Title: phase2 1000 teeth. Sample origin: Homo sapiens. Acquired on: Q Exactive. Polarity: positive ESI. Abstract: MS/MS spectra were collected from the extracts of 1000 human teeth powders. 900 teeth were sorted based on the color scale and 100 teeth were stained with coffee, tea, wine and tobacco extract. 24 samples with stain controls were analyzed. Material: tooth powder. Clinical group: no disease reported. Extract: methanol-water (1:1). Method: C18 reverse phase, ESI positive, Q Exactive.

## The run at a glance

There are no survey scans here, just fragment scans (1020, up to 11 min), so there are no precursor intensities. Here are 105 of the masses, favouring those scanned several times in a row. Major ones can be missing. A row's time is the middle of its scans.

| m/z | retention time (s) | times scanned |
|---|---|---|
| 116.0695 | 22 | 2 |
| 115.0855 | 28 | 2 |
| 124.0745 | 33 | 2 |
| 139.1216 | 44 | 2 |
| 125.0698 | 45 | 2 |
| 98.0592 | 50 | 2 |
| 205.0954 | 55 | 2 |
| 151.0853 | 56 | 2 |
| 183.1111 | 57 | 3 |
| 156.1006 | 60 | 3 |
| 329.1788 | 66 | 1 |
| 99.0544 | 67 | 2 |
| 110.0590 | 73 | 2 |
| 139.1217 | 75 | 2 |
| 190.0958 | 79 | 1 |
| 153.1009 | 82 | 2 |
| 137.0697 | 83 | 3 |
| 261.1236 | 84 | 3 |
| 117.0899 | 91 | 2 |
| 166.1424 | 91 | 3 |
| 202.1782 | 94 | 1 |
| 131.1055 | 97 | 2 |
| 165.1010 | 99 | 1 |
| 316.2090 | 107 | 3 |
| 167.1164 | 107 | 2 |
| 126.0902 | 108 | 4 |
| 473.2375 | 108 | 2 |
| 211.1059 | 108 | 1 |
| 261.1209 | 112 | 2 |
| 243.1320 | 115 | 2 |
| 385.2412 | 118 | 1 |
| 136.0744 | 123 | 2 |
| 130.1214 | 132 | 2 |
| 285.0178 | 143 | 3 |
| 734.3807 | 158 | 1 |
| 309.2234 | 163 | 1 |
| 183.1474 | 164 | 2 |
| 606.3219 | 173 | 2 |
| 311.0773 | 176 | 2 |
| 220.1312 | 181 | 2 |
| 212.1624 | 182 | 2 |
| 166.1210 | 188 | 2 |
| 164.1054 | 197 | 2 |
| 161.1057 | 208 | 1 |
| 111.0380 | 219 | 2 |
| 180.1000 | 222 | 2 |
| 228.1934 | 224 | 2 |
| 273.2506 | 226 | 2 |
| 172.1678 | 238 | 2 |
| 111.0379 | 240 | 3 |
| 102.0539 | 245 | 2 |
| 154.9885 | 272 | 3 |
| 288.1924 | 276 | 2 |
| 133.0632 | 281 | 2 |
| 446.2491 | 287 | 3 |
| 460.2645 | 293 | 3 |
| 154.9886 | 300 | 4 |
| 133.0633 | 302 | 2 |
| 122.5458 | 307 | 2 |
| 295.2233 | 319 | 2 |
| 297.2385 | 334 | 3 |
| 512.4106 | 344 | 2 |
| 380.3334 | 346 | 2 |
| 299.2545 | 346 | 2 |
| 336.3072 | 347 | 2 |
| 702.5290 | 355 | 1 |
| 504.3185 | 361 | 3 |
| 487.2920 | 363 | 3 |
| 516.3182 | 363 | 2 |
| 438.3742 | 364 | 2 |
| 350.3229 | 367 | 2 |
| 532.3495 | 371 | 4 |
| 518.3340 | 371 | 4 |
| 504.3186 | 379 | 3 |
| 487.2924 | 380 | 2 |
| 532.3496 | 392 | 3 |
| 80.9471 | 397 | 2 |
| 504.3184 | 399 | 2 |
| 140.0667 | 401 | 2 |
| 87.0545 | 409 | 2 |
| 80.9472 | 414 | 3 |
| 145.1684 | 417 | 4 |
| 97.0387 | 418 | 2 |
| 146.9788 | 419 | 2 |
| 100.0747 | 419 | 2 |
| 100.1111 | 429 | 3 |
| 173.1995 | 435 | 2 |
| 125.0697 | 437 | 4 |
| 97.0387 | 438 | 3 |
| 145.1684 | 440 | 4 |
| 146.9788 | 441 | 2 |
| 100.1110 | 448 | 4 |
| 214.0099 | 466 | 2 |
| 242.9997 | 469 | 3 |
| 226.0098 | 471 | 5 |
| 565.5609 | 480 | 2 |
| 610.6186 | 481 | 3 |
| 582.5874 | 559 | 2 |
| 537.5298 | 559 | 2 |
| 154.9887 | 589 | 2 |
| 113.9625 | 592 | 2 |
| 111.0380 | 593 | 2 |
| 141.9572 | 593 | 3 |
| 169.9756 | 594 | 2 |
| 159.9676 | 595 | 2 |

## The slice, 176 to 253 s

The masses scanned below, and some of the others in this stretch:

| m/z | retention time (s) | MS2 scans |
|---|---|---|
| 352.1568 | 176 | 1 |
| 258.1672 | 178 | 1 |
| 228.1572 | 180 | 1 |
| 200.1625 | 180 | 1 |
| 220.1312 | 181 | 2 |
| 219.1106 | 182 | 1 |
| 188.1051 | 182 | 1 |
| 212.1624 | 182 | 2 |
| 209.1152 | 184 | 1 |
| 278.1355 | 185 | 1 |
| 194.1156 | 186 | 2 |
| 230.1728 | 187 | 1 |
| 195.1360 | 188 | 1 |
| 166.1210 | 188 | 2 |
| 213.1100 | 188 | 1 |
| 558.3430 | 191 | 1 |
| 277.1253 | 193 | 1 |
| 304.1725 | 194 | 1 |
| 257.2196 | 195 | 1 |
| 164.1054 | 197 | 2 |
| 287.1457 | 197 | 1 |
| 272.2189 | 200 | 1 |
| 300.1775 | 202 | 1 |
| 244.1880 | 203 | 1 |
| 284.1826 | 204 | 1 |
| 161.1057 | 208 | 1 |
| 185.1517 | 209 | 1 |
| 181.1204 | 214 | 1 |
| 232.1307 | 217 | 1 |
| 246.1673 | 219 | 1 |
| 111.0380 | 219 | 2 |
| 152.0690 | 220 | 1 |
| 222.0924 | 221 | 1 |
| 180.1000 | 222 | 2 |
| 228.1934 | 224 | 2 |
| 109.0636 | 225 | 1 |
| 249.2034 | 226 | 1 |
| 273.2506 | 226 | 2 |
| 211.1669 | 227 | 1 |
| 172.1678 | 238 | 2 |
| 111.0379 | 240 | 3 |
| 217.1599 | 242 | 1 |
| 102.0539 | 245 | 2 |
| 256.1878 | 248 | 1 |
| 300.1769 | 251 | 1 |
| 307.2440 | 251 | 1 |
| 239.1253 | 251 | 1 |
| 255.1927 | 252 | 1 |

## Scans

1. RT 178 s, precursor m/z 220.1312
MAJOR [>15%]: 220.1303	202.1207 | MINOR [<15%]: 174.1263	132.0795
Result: Ion C13H18NO2+, likely [M+H]+ of C13H17NO2; structure open. Estimated probability 0.95.
Peak formulas, by exact mass: 220.1303 = precursor; 202.1207 = C13H16NO+; 174.1263 = C12H16N+; 132.0795 = C9H10N+
Structure candidates for C13H17NO2 [M+H]+, most likely first: 0.14 N-[4-(2-methylpropyl)phenyl]-2-oxopropanamide, CC(=O)C(=O)Nc1ccc(CC(C)C)cc1; 0.86 not listed

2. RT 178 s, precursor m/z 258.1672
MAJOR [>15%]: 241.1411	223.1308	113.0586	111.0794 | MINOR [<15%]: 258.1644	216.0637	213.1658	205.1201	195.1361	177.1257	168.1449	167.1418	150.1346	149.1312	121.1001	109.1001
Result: Composition C13H24NO4+; not identified further. Estimated probability 1.00.
Peak formulas, by exact mass: 241.1411 = C13H21O4+; 223.1308 = C13H19O3+; 205.1201 = C13H17O2+; 195.1361 = C12H19O2+; 177.1257 = C12H17O+; 167.1418 = C11H19O+; 121.1001 = C9H13+; 113.0586 = C6H9O2+; 111.0794 = C7H11O+

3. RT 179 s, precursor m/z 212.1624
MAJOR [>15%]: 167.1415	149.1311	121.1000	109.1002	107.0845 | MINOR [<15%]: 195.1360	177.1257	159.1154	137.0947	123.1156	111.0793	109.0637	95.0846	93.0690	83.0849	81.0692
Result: Composition C12H22NO2+; not identified further. Estimated probability 1.00.
Peak formulas, by exact mass: 195.1360 = C12H19O2+; 177.1257 = C12H17O+; 167.1415 = C11H19O+; 159.1154 = C12H15+; 149.1311 = C11H17+; 123.1156 = C9H15+; 121.1000 = C9H13+; 109.1002 = C8H13+; 107.0845 = C8H11+; 95.0846 = C7H11+; 93.0690 = C7H9+; 83.0849 = C6H11+

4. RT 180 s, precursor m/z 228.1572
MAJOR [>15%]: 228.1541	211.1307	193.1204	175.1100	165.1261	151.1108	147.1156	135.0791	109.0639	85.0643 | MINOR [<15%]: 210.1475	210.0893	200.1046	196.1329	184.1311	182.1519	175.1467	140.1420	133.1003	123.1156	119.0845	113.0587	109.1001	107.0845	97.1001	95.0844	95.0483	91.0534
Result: Ion C12H22NO3+, likely [M+NH4]+ of C12H18O3; structure open. Estimated probability 0.94.
Peak formulas, by exact mass: 211.1307 = C12H19O3+; 210.1475 = C12H20NO2+; 193.1204 = C12H17O2+; 184.1311 = C10H18NO2+; 182.1519 = C11H20NO+; 175.1100 = C12H15O+; 165.1261 = C11H17O+; 151.1108 = C10H15O+; 147.1156 = C11H15+; 135.0791 = C9H11O+; 133.1003 = C10H13+; 123.1156 = C9H15+; 119.0845 = C9H11+; 113.0587 = C6H9O2+; 109.1001 = C8H13+; 109.0639 = C7H9O+; 107.0845 = C8H11+; 97.1001 = C7H13+; 95.0844 = C7H11+; 95.0483 = C6H7O+; 91.0534 = C7H7+; 85.0643 = C5H9O+

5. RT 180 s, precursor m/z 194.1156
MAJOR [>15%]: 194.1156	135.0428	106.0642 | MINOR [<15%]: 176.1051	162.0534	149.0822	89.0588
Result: Ion C11H16NO2+, likely [M+H]+ of C11H15NO2; structure open. Estimated probability 0.99.
Peak formulas, by exact mass: 194.1156 = precursor; 135.0428 = C8H7O2+; 106.0642 = C7H8N+
Structure candidates for C11H15NO2 [M+H]+, most likely first: 0.12 ethyl 3-(4-aminophenyl)propanoate, CCOC(=O)CCc1ccc(N)cc1; 0.88 not listed

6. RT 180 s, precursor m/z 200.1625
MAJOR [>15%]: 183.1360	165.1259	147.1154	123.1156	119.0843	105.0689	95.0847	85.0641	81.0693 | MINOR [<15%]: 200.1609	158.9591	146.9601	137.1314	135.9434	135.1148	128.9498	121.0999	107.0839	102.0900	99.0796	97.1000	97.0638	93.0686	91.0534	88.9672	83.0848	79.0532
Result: Composition C11H22NO2+; not identified further. Estimated probability 0.96.
Peak formulas, by exact mass: 200.1609 = precursor; 183.1360 = C11H19O2+; 165.1259 = C11H17O+; 147.1154 = C11H15+; 137.1314 = C10H17+; 135.1148 = C10H15+; 123.1156 = C9H15+; 121.0999 = C9H13+; 119.0843 = C9H11+; 107.0839 = C8H11+; 105.0689 = C8H9+; 99.0796 = C6H11O+; 97.0638 = C6H9O+; 95.0847 = C7H11+; 93.0686 = C7H9+; 91.0534 = C7H7+; 85.0641 = C5H9O+; 83.0848 = C6H11+; 81.0693 = C6H9+; 79.0532 = C6H7+

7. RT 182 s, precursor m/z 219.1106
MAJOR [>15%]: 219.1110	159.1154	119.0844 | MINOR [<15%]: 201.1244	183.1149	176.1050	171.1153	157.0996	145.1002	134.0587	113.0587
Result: Ion C12H15N2O2+, likely [M+H]+ of C12H14N2O2; structure open. Estimated probability 0.71.
Peak formulas, by exact mass: 219.1110 = precursor; 176.1050 = C11H14NO+; 134.0587 = C8H8NO+; 119.0844 = C9H11+; 113.0587 = C6H9O2+
Structure candidates, most likely first: 0.36 Primidone, CCC1(c2ccccc2)C(O)=NCN=C1O as [M+H]+; 0.03 Hexobarbital, CN1C(=O)NC(=O)C(C)(C2=CCCCC2)C1=O as [M+H-H2O]+; 0.61 not listed

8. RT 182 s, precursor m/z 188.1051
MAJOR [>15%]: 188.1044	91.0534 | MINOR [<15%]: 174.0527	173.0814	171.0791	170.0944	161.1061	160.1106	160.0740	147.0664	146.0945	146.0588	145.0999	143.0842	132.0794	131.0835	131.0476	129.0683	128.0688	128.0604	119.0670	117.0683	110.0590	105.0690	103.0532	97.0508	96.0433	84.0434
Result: Composition C12H14NO+; not identified further. Estimated probability 0.99.
Peak formulas, by exact mass: 188.1044 = precursor; 171.0791 = C12H11O+; 170.0944 = C12H12N+; 160.1106 = C11H14N+; 160.0740 = C10H10NO+; 146.0945 = C10H12N+; 146.0588 = C9H8NO+; 145.0999 = C11H13+; 143.0842 = C11H11+; 131.0835 = C10H11+; 131.0476 = C9H7O+; 129.0683 = C10H9+; 117.0683 = C9H9+; 110.0590 = C6H8NO+; 105.0690 = C8H9+; 103.0532 = C8H7+; 96.0433 = C5H6NO+; 91.0534 = C7H7+

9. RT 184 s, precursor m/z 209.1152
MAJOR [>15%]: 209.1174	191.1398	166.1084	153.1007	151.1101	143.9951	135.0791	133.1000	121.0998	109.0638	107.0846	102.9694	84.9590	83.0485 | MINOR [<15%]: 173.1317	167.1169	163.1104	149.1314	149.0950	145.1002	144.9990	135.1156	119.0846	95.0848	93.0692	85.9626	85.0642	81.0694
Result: Composition C12H17O3+; not identified further. Estimated probability 0.97.
Peak formulas, by exact mass: 209.1174 = precursor; 163.1104 = C11H15O+; 151.1101 = C10H15O+; 149.0950 = C10H13O+; 145.1002 = C11H13+; 135.1156 = C10H15+; 135.0791 = C9H11O+; 133.1000 = C10H13+; 121.0998 = C9H13+; 119.0846 = C9H11+; 109.0638 = C7H9O+; 107.0846 = C8H11+; 95.0848 = C7H11+; 93.0692 = C7H9+; 85.0642 = C5H9O+; 83.0485 = C5H7O+; 81.0694 = C6H9+

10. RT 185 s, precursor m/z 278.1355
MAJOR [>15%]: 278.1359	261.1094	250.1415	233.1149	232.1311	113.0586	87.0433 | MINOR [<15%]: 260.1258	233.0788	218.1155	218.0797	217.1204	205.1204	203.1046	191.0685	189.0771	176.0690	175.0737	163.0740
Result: Composition C15H20NO4+; not identified further. Estimated probability 1.00.
Peak formulas, by exact mass: 278.1359 = precursor; 261.1094 = C15H17O4+; 260.1258 = C15H18NO3+; 250.1415 = C14H20NO3+; 233.1149 = C14H17O3+; 232.1311 = C14H18NO2+; 218.1155 = C13H16NO2+; 217.1204 = C14H17O2+; 205.1204 = C13H17O2+; 191.0685 = C11H11O3+; 175.0737 = C11H11O2+; 163.0740 = C10H11O2+; 113.0586 = C6H9O2+; 87.0433 = C4H7O2+

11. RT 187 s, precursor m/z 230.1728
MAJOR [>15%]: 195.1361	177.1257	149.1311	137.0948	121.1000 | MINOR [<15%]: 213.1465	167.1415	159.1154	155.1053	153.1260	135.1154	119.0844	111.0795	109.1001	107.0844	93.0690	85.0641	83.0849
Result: Ion C12H24NO3+, likely [M+NH4]+ of C12H20O3; structure open. Estimated probability 0.97. Likely class: Lactones.
Peak formulas, by exact mass: 213.1465 = C12H21O3+; 195.1361 = C12H19O2+; 177.1257 = C12H17O+; 159.1154 = C12H15+; 149.1311 = C11H17+; 137.0948 = C9H13O+; 135.1154 = C10H15+; 121.1000 = C9H13+; 119.0844 = C9H11+; 111.0795 = C7H11O+; 109.1001 = C8H13+; 107.0844 = C8H11+

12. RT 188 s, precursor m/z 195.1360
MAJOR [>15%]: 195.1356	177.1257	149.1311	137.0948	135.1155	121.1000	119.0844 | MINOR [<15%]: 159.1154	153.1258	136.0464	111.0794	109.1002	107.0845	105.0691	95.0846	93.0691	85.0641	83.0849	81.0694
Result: Elutes with scan 11, and the two masses fit one molecule, C12H20O3, as [M+NH4]+ there and [M+H-H2O]+ here. The ion is then C12H19O2+.
Peak formulas, by exact mass: 195.1356 = precursor; 177.1257 = C12H17O+; 159.1154 = C12H15+; 149.1311 = C11H17+; 137.0948 = C9H13O+; 135.1155 = C10H15+; 121.1000 = C9H13+; 119.0844 = C9H11+; 111.0794 = C7H11O+; 109.1002 = C8H13+; 107.0845 = C8H11+; 93.0691 = C7H9+; 85.0641 = C5H9O+

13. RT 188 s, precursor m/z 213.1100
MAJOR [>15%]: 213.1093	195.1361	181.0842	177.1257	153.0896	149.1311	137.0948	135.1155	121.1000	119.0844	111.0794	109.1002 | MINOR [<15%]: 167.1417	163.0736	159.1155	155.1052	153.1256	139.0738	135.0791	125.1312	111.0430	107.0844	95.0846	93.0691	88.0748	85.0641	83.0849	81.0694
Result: Composition C11H17O4+; not identified further. Estimated probability 0.93.
Peak formulas, by exact mass: 213.1093 = precursor; 181.0842 = C10H13O3+; 163.0736 = C10H11O2+; 155.1052 = C9H15O2+; 153.0896 = C9H13O2+; 139.0738 = C8H11O2+; 137.0948 = C9H13O+; 135.1155 = C10H15+; 121.1000 = C9H13+; 119.0844 = C9H11+; 111.0794 = C7H11O+; 111.0430 = C6H7O2+; 109.1002 = C8H13+; 107.0844 = C8H11+; 95.0846 = C7H11+; 93.0691 = C7H9+; 85.0641 = C5H9O+; 83.0849 = C6H11+

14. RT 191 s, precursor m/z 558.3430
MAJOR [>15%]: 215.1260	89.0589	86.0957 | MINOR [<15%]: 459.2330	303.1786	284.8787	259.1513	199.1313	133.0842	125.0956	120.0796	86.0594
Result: Ion C25H52NO12+, likely [M+NH4]+ of C25H48O12; structure open. Estimated probability 0.95.
Peak formulas, by exact mass: 303.1786 = C15H27O6+; 259.1513 = C13H23O5+; 215.1260 = C11H19O4+; 199.1313 = C11H19O3+; 133.0842 = C6H13O3+; 125.0956 = C8H13O+; 89.0589 = C4H9O2+
Structure candidates for C25H48O12 [M+NH4]+, most likely first: 0.13 O=C(O)CCCCCCCC(=O)OCCOCCOCCOCCOCCOCCOCCOCCO (in silico); 0.09 O=C(CCCCCCCC(=O)OCCOCCOCCOCCO)OCCOCCOCCOCCO (in silico); 0.78 not listed

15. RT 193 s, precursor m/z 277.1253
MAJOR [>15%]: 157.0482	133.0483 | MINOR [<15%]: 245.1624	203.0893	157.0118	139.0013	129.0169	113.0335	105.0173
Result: Best structure, with high confidence: Triethyl citrate, CCOC(=O)CC(O)(CC(=O)OCC)C(=O)OCC (C12H20O7, [M+H]+). Estimated probability 0.92. Likely class: Carboxylic acids and derivatives.
Peak formulas, by exact mass: 203.0893 = C9H15O5+; 157.0482 = C7H9O4+; 133.0483 = C5H9O4+; 129.0169 = C5H5O4+; 105.0173 = C3H5O4+
Structure candidates for C12H20O7 [M+H]+, most likely first: 0.92 Triethyl citrate, CCOC(=O)CC(O)(CC(=O)OCC)C(=O)OCC; 0.08 not listed

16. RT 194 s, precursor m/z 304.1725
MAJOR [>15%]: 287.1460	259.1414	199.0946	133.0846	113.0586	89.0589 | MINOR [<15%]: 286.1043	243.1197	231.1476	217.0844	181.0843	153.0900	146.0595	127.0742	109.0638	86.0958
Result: Composition C14H26NO6+; not identified further. Estimated probability 0.98.
Peak formulas, by exact mass: 287.1460 = C14H23O6+; 199.0946 = C10H15O4+; 153.0900 = C9H13O2+; 133.0846 = C6H13O3+; 113.0586 = C6H9O2+; 109.0638 = C7H9O+; 89.0589 = C4H9O2+

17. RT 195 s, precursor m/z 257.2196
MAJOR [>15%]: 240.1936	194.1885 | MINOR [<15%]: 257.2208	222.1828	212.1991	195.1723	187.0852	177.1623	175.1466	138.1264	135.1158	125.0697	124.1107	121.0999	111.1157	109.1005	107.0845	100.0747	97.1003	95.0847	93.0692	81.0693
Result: Ion C14H29N2O2+, likely [M+H]+ of C14H28N2O2; structure open. Estimated probability 0.80. Likely class: Fatty Acyls.
Peak formulas, by exact mass: 257.2208 = precursor; 240.1936 = C14H26NO2+; 212.1991 = C13H26NO+; 194.1885 = C13H24N+; 177.1623 = C13H21+; 135.1158 = C10H15+; 121.0999 = C9H13+; 100.0747 = C5H10NO+; 95.0847 = C7H11+
Structure candidates, most likely first: 0.44 tetradecanediamide, NC(=O)CCCCCCCCCCCCC(N)=O as [M+H]+; 0.07 13-cyanotridecanoic acid, N#CCCCCCCCCCCCCC(=O)O as [M+NH4]+; 0.49 not listed

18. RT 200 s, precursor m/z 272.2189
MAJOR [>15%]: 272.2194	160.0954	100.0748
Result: Ion C15H30NO3+, likely [M+H]+ of C15H29NO3; structure open. Estimated probability 0.96.
Peak formulas, by exact mass: 272.2194 = precursor; 160.0954 = C7H14NO3+; 100.0748 = C5H10NO+

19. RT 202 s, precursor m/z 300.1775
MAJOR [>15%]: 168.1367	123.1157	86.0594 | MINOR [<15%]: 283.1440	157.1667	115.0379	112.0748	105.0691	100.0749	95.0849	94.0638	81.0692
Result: Composition C15H26NO5+; not identified further. Estimated probability 1.00.
Peak formulas, by exact mass: 168.1367 = C10H18NO+; 123.1157 = C9H15+; 112.0748 = C6H10NO+; 100.0749 = C5H10NO+; 86.0594 = C4H8NO+; 81.0692 = C6H9+

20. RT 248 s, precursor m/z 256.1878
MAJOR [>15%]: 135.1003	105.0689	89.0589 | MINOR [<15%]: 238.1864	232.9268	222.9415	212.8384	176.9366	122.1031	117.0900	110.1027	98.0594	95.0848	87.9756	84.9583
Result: Ion C14H26NO3+, likely [M+NH4]+ of C14H22O3; structure open. Estimated probability 0.93. Likely class: Benzene and substituted derivatives.
Peak formulas, by exact mass: 135.1003 = C6H15O3+; 105.0689 = C8H9+
Structure candidates for C14H22O3 [M+NH4]+, most likely first: 0.15 CCOCCOCCOC(C)c1ccccc1 (in silico); 0.85 not listed

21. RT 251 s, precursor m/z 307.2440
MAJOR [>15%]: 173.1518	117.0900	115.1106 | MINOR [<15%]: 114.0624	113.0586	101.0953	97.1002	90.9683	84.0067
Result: Ion C16H35O5+, likely [M+H]+ of C16H34O5; structure open. Estimated probability 0.97. Likely class: Organooxygen compounds.
Peak formulas, by exact mass: 173.1518 = C10H21O2+; 117.0900 = C6H13O2+; 115.1106 = C7H15O+; 113.0586 = C6H9O2+; 101.0953 = C6H13O+; 97.1002 = C7H13+

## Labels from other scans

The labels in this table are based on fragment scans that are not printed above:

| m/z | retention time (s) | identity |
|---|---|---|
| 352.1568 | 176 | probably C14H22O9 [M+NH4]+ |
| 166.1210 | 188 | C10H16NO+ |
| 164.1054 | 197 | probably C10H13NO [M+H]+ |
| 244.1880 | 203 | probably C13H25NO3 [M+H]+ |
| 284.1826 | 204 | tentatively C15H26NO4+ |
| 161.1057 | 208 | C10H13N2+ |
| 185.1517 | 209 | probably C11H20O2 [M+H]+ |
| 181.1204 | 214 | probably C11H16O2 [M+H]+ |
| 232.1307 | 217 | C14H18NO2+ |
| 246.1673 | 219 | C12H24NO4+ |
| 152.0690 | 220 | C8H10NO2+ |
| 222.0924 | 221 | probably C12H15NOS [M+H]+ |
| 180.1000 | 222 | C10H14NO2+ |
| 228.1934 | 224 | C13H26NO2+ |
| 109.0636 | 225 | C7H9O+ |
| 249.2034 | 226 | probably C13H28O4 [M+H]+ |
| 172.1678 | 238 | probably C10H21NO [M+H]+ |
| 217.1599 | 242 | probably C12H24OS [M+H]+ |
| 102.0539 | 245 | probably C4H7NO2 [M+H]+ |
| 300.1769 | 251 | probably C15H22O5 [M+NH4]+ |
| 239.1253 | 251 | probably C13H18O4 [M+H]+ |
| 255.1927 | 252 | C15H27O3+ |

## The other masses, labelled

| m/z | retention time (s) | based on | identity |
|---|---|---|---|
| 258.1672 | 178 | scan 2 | C13H24NO4+ |
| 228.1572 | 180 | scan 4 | probably C12H18O3 [M+NH4]+ |
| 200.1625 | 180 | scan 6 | C11H22NO2+ |
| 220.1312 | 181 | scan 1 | probably C13H17NO2 [M+H]+ |
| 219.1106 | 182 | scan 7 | probably C12H14N2O2 [M+H]+ |
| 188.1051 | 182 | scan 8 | C12H14NO+ |
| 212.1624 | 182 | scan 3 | C12H22NO2+ |
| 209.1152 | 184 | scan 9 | C12H17O3+ |
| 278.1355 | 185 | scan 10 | C15H20NO4+ |
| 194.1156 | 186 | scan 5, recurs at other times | probably C11H15NO2 [M+H]+ (perhaps background, or a peak's tail) |
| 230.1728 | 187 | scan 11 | probably C12H20O3 [M+NH4]+ |
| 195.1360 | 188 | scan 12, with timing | probably [M+H-H2O]+ of the molecule that gives 230.1728 (C12H20O3) |
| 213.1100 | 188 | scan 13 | C11H17O4+ |
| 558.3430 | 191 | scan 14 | probably C25H48O12 [M+NH4]+ |
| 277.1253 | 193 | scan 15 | Triethyl citrate, C12H20O7 [M+H]+, usually a lab contaminant |
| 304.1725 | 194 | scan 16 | C14H26NO6+ |
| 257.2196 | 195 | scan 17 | probably C14H28N2O2 [M+H]+ |
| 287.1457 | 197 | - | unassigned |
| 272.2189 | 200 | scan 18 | probably C15H29NO3 [M+H]+ |
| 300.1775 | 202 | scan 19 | C15H26NO5+ |
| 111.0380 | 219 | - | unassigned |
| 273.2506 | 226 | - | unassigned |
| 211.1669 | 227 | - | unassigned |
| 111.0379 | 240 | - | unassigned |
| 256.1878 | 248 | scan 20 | probably C14H22O3 [M+NH4]+ |
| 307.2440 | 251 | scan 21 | probably C16H34O5 [M+H]+ |

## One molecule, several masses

- At 187 s, 2 masses probably come from one molecule, C12H20O3: 230.1728 [M+NH4]+ and 195.1360 [M+H-H2O]+.